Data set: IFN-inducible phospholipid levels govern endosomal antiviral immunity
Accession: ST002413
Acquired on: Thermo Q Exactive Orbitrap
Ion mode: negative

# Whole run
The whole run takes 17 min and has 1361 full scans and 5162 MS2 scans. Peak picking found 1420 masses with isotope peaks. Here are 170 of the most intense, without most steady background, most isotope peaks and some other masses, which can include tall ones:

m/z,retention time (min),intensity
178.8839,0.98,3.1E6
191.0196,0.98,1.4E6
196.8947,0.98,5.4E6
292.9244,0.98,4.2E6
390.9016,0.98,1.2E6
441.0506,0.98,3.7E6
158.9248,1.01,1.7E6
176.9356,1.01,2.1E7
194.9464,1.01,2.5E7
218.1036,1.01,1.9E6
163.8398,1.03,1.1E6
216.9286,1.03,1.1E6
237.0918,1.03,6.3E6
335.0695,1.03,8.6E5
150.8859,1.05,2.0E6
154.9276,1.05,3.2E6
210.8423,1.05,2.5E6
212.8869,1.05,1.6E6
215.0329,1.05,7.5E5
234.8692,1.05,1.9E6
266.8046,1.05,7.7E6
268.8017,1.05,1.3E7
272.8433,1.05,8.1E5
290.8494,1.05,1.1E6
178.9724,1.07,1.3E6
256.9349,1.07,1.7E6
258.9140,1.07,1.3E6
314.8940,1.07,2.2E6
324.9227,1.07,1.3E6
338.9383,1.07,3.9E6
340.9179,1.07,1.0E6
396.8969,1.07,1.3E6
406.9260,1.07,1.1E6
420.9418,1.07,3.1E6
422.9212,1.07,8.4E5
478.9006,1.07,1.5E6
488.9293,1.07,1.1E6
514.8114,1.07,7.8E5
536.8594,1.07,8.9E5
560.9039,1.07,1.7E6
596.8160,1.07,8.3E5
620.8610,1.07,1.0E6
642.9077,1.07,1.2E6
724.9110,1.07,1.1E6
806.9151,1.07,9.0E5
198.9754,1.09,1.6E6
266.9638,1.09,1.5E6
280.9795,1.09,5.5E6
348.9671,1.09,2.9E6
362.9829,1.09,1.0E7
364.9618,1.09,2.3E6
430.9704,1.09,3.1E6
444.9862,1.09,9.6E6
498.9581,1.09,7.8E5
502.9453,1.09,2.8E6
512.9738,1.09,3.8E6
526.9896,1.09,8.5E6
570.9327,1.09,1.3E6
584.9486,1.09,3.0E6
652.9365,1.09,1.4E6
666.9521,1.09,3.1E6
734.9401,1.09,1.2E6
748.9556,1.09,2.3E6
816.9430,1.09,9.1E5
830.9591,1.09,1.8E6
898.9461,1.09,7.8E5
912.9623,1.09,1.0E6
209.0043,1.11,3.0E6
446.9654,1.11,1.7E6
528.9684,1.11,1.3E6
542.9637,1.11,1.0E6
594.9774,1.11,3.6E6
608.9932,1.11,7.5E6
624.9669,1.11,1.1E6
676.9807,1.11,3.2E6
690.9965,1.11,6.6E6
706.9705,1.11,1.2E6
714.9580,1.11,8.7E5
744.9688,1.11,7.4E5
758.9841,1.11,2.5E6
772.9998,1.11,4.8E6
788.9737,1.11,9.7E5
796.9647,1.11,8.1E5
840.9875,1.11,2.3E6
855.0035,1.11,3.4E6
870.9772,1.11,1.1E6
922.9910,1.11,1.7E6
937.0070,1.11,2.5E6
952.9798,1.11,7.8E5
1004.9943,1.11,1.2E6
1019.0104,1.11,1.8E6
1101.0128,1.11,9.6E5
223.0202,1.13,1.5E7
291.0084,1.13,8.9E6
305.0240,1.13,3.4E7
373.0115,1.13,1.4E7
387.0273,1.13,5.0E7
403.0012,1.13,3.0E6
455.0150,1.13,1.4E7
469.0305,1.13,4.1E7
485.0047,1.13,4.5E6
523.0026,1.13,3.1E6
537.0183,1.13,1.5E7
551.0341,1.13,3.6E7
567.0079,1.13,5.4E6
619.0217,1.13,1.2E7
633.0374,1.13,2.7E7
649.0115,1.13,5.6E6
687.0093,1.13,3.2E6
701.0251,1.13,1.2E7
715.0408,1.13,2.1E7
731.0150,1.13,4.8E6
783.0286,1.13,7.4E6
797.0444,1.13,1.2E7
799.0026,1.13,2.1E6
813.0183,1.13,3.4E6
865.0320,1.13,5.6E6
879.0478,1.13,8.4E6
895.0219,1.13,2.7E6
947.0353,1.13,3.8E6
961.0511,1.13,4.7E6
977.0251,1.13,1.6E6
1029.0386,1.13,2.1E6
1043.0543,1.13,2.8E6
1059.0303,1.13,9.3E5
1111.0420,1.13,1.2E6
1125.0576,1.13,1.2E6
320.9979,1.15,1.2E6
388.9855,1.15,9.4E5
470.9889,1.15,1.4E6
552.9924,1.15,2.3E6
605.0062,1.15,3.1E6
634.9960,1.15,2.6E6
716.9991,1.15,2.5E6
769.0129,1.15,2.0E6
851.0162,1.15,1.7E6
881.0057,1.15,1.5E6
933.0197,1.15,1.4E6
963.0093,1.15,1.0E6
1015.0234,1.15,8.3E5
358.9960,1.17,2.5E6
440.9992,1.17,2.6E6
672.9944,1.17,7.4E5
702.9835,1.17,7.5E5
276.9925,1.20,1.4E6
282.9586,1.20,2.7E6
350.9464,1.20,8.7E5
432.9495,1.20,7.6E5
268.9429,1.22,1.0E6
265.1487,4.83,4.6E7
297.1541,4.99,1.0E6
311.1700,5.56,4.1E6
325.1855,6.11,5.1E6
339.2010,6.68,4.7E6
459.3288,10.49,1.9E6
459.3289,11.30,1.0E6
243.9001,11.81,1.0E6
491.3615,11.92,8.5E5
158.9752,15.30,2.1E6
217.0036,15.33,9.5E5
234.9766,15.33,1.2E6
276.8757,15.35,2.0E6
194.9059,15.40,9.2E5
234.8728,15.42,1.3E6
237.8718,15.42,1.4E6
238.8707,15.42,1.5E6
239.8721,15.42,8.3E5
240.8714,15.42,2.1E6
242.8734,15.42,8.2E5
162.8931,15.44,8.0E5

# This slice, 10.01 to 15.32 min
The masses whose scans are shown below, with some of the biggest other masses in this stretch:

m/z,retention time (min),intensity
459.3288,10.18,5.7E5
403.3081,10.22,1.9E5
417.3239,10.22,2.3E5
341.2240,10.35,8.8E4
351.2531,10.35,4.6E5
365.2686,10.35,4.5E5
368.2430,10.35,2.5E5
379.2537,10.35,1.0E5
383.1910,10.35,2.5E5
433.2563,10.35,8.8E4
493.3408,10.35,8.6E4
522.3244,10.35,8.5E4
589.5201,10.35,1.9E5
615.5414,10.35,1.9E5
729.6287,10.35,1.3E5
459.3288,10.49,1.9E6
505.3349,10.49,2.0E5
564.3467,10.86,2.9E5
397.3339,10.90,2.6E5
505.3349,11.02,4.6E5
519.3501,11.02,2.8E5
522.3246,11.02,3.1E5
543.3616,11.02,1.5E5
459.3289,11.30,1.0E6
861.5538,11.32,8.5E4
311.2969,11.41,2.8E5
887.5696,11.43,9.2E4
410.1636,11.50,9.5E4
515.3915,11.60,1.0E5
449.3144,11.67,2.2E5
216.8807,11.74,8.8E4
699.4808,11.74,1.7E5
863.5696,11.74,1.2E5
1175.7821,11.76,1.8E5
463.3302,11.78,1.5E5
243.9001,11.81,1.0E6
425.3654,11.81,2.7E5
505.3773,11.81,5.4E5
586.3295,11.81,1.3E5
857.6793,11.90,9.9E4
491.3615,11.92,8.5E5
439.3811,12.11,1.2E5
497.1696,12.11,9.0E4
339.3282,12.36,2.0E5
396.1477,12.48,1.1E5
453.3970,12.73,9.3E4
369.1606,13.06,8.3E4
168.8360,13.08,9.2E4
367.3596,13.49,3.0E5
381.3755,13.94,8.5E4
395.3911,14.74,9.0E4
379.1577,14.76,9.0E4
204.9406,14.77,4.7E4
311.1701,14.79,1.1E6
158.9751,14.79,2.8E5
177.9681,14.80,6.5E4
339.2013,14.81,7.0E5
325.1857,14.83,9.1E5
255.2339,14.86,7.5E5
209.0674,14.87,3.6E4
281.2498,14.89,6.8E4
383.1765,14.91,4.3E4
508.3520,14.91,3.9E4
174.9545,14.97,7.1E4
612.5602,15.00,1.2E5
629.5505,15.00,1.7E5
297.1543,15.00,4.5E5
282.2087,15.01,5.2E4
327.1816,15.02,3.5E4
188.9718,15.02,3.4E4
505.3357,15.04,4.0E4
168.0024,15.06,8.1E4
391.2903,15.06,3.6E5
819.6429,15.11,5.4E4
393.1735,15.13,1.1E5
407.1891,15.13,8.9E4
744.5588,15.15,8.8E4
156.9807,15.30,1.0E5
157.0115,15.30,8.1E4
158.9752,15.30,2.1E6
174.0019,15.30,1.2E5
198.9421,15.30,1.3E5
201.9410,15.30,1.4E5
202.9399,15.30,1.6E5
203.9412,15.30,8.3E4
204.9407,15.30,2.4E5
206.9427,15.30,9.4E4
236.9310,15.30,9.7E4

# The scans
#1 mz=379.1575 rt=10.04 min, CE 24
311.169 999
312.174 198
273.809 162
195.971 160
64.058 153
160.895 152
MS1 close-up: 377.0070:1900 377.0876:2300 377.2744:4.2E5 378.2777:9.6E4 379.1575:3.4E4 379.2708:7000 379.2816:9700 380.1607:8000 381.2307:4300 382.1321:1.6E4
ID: Best ion formula, uncertain: C18H28NaO5S-. Another ion of the same compound would help confirm this.

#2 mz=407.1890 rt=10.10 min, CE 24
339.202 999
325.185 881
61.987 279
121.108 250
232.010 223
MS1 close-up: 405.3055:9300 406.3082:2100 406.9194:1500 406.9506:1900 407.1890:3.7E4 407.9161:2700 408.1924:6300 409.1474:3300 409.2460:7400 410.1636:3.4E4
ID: No annotation.

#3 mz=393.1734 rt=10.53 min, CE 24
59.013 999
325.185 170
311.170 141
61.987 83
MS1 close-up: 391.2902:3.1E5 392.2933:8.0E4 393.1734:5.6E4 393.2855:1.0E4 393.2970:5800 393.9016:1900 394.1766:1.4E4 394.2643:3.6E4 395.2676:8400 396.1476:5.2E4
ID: Ranked ion formulas (unconfirmed): C21H29O5S- 0.42; C21H26FO6- 0.33.

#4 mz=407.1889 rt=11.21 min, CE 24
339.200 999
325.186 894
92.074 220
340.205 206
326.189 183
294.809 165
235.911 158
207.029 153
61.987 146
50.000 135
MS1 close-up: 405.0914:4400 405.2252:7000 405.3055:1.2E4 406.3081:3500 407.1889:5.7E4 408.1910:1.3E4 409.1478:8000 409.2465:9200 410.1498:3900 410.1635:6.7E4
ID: Best ion formula, uncertain: C20H32NaO5S-. Another ion of the same compound would help confirm this.
Assigned peaks:
- 325.186 C18H29O3S- (loss of C2H3NaO2)

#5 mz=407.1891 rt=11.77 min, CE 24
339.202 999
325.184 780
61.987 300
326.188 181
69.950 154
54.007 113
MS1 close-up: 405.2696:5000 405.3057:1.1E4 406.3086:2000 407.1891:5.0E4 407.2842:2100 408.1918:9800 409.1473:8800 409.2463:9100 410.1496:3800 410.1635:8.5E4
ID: Best ion formula, uncertain: C20H32NaO5S-. Another ion of the same compound would help confirm this.
Assigned peaks:
- 339.202 C19H31O3S- (loss of CHNaO2)

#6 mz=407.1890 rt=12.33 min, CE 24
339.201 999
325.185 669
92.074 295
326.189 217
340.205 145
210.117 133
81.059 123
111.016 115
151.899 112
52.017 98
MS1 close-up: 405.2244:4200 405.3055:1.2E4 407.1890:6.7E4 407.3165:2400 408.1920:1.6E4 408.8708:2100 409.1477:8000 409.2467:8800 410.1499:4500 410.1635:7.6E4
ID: Best ion formula, uncertain: C20H32NaO5S-. Another ion of the same compound would help confirm this.

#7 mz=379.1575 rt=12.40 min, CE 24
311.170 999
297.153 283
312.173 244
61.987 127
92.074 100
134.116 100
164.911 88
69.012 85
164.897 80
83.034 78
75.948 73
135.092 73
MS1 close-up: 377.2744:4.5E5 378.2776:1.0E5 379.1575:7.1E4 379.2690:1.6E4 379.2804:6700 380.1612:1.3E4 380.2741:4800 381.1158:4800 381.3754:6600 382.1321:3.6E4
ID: Best ion formula, uncertain: C18H28NaO5S-. Another ion of the same compound would help confirm this.

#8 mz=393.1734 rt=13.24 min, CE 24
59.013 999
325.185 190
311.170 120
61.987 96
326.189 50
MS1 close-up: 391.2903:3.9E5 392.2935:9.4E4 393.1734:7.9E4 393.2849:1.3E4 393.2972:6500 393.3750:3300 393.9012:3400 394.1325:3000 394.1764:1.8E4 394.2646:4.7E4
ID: Best ion formula, uncertain: C19H30NaO5S-. Another ion of the same compound would help confirm this.
Assigned peaks:
- 59.013 C2H3O2-
- 311.170 C17H27O3S- (loss of C2H3NaO2)

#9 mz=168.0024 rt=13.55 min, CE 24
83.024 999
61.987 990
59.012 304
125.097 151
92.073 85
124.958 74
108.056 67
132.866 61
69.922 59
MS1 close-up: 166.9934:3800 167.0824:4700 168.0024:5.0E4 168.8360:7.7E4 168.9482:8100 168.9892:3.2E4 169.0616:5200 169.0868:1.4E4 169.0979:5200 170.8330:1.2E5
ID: Unknown.

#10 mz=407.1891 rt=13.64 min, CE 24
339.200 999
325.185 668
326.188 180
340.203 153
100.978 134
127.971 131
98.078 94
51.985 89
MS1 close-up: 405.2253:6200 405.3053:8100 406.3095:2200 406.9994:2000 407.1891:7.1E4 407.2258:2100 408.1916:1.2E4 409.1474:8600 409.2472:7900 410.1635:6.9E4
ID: Best ion formula, uncertain: C20H32NaO5S-. Another ion of the same compound would help confirm this.

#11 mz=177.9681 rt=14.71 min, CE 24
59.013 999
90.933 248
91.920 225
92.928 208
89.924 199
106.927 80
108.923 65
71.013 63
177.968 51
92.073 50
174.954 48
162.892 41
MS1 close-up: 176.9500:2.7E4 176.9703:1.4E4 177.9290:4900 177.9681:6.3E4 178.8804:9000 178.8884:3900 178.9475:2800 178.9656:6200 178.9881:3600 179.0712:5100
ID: Reads as inorganic or metal-containing ion.

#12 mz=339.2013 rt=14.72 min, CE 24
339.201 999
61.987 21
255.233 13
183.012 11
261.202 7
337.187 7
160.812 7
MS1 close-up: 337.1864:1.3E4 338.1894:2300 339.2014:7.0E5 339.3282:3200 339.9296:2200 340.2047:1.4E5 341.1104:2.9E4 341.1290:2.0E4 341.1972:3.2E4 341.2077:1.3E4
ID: Best ion formula, uncertain: C19H31O3S-.

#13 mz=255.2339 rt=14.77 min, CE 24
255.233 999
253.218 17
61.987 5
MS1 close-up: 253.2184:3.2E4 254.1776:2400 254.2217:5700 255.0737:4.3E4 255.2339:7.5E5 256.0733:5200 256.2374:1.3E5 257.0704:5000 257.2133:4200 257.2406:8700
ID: Best ion formula, uncertain: C16H31O2-.

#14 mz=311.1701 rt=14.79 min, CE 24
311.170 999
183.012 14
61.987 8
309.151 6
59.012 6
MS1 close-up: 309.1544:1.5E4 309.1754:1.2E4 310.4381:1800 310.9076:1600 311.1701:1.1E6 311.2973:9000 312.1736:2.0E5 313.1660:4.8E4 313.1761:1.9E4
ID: Best ion formula, uncertain: C17H27O3S-. This scan alone may not settle the call.
Assigned peaks:
- 59.012 C2H3O2-
- 183.012 C8H7O3S-
- 311.170 C17H27O3S- (precursor)

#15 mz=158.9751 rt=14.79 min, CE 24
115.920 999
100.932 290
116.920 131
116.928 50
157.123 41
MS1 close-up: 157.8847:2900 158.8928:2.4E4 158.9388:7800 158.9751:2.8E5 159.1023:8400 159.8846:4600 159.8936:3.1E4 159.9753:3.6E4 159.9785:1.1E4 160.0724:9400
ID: Reads as inorganic or metal-containing ion.

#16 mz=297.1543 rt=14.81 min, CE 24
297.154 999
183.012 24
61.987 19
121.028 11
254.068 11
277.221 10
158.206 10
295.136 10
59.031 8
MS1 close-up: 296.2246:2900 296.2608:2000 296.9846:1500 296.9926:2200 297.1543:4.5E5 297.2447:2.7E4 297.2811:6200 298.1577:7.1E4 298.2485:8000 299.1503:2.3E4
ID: Ion formula C16H25O3S-; adduct and structure open. This scan alone may not settle the call.

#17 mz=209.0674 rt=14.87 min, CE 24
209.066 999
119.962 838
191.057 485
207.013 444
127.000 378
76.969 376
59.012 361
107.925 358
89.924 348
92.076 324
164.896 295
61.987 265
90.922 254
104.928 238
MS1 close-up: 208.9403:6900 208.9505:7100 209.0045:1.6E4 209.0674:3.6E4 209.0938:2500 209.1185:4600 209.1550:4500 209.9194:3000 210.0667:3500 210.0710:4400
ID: Losses from the precursor: H2O to 191.057. The spectrum may be mixed.

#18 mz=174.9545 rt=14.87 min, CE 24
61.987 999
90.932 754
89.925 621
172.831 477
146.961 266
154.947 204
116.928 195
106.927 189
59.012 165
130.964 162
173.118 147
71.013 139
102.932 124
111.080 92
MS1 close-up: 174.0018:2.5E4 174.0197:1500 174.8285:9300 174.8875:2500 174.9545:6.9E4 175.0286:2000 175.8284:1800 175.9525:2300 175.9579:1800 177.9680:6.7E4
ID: Reads as inorganic or metal-containing ion.

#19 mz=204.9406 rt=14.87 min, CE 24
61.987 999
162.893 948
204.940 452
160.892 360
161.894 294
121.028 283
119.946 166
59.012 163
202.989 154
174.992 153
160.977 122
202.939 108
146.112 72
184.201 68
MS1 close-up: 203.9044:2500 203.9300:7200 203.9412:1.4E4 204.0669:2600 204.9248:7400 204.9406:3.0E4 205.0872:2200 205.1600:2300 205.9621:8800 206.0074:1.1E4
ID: Reads as inorganic or metal-containing ion.

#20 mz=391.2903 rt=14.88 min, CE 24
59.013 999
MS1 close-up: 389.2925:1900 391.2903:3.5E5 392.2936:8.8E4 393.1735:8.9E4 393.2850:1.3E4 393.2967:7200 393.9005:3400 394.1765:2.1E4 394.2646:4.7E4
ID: Ranked ion formulas (unconfirmed): C21H43O4S- 0.25.

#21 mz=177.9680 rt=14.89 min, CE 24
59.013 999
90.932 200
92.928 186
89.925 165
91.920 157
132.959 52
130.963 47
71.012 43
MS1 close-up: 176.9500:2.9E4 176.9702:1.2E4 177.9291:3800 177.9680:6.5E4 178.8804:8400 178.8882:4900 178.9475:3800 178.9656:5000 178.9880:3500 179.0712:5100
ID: Reads as inorganic or metal-containing ion.

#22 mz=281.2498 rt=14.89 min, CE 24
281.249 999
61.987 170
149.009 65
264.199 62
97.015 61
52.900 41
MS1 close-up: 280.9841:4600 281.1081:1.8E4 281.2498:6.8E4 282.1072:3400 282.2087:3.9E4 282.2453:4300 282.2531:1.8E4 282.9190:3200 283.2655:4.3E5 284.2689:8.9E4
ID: Best ion formula, uncertain: C18H33O2-. This scan alone may not settle the call.

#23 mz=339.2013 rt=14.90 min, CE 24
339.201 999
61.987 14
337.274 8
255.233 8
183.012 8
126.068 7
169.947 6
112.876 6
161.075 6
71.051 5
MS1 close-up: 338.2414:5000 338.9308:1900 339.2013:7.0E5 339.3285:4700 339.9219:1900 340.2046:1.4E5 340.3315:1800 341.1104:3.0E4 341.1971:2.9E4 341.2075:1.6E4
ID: Best ion formula, uncertain: C19H31O3S-. This scan alone may not settle the call.

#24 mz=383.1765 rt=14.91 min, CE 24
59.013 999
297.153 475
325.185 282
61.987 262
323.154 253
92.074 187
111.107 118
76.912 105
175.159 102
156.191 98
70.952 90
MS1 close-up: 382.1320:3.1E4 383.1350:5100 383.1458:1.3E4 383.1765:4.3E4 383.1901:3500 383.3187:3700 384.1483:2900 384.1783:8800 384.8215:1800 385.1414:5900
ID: Losses from the precursor: C2H4O2 to 323.154. Ranked ion formulas (unconfirmed): C25H23N2O2- 0.26.

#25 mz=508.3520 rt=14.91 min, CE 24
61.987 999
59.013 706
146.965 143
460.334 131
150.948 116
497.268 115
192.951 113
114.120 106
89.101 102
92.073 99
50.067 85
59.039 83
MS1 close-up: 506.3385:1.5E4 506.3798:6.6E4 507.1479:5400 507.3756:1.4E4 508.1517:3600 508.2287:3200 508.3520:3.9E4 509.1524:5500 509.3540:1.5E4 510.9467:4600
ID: Unknown.

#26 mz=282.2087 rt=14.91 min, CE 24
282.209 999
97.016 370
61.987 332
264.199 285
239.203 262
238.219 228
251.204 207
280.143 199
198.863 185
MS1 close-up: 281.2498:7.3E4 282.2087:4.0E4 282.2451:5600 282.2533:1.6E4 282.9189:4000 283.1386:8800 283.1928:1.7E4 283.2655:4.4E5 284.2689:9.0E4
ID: Best ion formula, uncertain: C16H28NO3-.
Assigned peaks:
- 238.219 C15H28NO- (loss of CO2)
- 239.203 C15H27O2- (loss of HNCO)
- 264.199 C16H26NO2- (loss of H2O)
- 282.209 C16H28NO3- (precursor)

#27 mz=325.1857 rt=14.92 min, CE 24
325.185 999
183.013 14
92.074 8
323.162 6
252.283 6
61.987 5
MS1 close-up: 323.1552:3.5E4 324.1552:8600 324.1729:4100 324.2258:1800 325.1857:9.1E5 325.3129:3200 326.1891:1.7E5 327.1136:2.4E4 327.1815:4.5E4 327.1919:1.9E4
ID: Ion formula C18H29O3S-; adduct and structure open. This scan alone may not settle the call.

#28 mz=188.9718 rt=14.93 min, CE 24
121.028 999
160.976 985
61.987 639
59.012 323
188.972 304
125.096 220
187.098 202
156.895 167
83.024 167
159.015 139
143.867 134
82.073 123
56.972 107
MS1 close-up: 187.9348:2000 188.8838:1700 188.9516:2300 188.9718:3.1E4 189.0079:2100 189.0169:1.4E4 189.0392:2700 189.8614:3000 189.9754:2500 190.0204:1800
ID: Losses from the precursor: CO to 160.976.

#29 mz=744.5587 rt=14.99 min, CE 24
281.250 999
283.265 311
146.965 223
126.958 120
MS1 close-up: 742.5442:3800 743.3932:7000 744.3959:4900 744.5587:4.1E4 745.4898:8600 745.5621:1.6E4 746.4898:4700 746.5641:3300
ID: Ion C41H79NO8P-, likely [M-H]- of C41H80NO8P; structure open. Class: Glycerophospholipids.
Assigned peaks:
- 126.958 C4O3P-
- 281.250 C18H33O2-
- 283.265 C18H35O2-

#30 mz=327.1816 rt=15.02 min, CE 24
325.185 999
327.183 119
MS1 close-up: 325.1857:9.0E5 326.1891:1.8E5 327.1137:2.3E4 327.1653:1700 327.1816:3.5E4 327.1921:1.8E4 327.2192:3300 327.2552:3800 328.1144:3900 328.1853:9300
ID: Ion C18H29O3S-, likely [M-H]- of C18H30O3S; structure open. The selected precursor is its M+2 isotope peak. The spectrum may be mixed.

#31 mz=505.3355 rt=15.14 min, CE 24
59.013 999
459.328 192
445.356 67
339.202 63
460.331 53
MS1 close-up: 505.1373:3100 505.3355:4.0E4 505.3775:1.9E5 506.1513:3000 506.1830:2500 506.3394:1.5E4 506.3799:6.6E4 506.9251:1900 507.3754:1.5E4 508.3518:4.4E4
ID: Ranked ion formulas (unconfirmed): C27H45N4O5- 0.10. The spectrum may be mixed.

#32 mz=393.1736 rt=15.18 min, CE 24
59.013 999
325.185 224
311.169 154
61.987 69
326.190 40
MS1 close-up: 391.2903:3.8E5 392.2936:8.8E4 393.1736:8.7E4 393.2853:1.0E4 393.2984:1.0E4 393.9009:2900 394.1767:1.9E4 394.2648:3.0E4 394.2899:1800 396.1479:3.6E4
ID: Ranked ion formulas (unconfirmed): C21H29O5S- 0.59; C17H29O10- 0.16; C21H26FO6- 0.12. Top candidate: [M-H]- of C21H30O5S. Under C21H29O5S-: fragment formulas: 311.169 C17H27O3S-, 59.013 C2H3O2-.

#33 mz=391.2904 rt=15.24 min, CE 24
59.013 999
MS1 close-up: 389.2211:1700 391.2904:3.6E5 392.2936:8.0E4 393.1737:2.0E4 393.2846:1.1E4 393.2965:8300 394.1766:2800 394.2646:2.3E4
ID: Ranked ion formulas (unconfirmed): C21H43O4S- 0.20.

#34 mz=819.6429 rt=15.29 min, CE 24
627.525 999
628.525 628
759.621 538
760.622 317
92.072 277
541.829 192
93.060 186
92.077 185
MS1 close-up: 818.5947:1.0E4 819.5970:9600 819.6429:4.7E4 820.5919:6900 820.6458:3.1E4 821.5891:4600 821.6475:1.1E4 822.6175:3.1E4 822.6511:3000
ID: Losses from the precursor: C2H4O2 to 759.621.

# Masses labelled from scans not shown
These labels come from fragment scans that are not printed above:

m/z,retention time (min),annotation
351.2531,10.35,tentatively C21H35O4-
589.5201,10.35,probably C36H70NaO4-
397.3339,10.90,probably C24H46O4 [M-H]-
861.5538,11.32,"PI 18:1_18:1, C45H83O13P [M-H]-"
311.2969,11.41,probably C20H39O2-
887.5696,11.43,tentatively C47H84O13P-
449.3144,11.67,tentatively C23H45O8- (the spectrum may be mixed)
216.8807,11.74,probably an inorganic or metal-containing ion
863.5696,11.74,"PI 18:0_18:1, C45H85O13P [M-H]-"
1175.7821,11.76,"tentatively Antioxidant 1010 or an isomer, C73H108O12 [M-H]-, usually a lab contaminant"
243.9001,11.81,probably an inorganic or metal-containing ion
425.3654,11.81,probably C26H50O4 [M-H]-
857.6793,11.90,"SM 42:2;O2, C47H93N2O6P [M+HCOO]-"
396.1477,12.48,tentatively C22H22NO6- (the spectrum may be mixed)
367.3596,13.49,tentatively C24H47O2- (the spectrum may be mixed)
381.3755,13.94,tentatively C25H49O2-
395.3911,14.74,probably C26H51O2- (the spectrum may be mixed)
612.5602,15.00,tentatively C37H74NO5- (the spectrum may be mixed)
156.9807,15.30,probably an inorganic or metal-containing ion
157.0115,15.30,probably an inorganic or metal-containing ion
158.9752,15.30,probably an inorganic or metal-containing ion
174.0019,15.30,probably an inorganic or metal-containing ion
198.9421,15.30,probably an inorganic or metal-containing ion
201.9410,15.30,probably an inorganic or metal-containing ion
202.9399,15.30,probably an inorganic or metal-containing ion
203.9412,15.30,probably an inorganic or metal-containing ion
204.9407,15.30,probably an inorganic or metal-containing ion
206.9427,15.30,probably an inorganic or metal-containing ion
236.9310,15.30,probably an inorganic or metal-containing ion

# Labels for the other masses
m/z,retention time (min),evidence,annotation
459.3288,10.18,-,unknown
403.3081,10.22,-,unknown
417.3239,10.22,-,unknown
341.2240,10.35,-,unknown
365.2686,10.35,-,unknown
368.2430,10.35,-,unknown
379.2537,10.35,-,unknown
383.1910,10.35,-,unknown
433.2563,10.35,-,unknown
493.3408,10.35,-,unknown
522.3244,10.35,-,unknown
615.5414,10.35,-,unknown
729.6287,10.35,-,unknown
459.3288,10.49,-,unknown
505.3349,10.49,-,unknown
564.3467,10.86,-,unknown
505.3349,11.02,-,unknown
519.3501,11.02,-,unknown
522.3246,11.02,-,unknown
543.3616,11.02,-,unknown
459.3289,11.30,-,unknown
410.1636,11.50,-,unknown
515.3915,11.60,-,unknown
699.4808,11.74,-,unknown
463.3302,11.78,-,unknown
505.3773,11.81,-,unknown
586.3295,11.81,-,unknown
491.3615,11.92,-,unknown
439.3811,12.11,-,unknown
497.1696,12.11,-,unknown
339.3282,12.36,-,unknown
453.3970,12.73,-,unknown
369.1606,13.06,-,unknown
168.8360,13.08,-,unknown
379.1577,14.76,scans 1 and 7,tentatively C18H28NaO5S-
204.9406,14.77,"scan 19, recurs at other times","probably an inorganic or metal-containing ion (perhaps background, or a peak's tail)"
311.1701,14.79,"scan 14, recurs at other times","tentatively C17H27O3S- (perhaps background, or a peak's tail)"
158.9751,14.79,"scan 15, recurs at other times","probably an inorganic or metal-containing ion (perhaps background, or a peak's tail)"
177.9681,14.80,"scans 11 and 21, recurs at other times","probably an inorganic or metal-containing ion (perhaps background, or a peak's tail)"
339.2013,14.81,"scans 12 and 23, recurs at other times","tentatively C19H31O3S- (perhaps background, or a peak's tail)"
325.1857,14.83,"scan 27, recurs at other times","probably C18H29O3S- (perhaps background, or a peak's tail)"
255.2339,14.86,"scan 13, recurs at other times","tentatively C16H31O2- (perhaps background, or a peak's tail)"
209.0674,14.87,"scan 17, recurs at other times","unknown (perhaps background, or a peak's tail)"
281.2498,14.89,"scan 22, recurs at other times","tentatively C18H33O2- (perhaps background, or a peak's tail)"
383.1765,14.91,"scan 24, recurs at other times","unknown (perhaps background, or a peak's tail)"
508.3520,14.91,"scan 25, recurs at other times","unknown (perhaps background, or a peak's tail)"
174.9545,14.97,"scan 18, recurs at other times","probably an inorganic or metal-containing ion (perhaps background, or a peak's tail)"
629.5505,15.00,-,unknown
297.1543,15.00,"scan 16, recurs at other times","probably C16H25O3S- (perhaps background, or a peak's tail)"
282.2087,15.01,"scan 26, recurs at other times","tentatively C16H28NO3- (perhaps background, or a peak's tail)"
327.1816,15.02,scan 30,perhaps an isotope peak of C18H29O3S-
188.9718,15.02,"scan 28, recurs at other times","unknown (perhaps background, or a peak's tail)"
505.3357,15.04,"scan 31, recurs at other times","unknown (perhaps background, or a peak's tail)"
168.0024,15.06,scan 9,unknown
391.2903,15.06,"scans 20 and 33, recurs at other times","unknown (perhaps background, or a peak's tail)"
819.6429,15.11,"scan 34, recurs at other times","unknown (perhaps background, or a peak's tail)"
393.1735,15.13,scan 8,tentatively C19H30NaO5S-
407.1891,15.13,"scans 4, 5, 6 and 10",tentatively C20H32NaO5S-
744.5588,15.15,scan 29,probably C41H80NO8P [M-H]-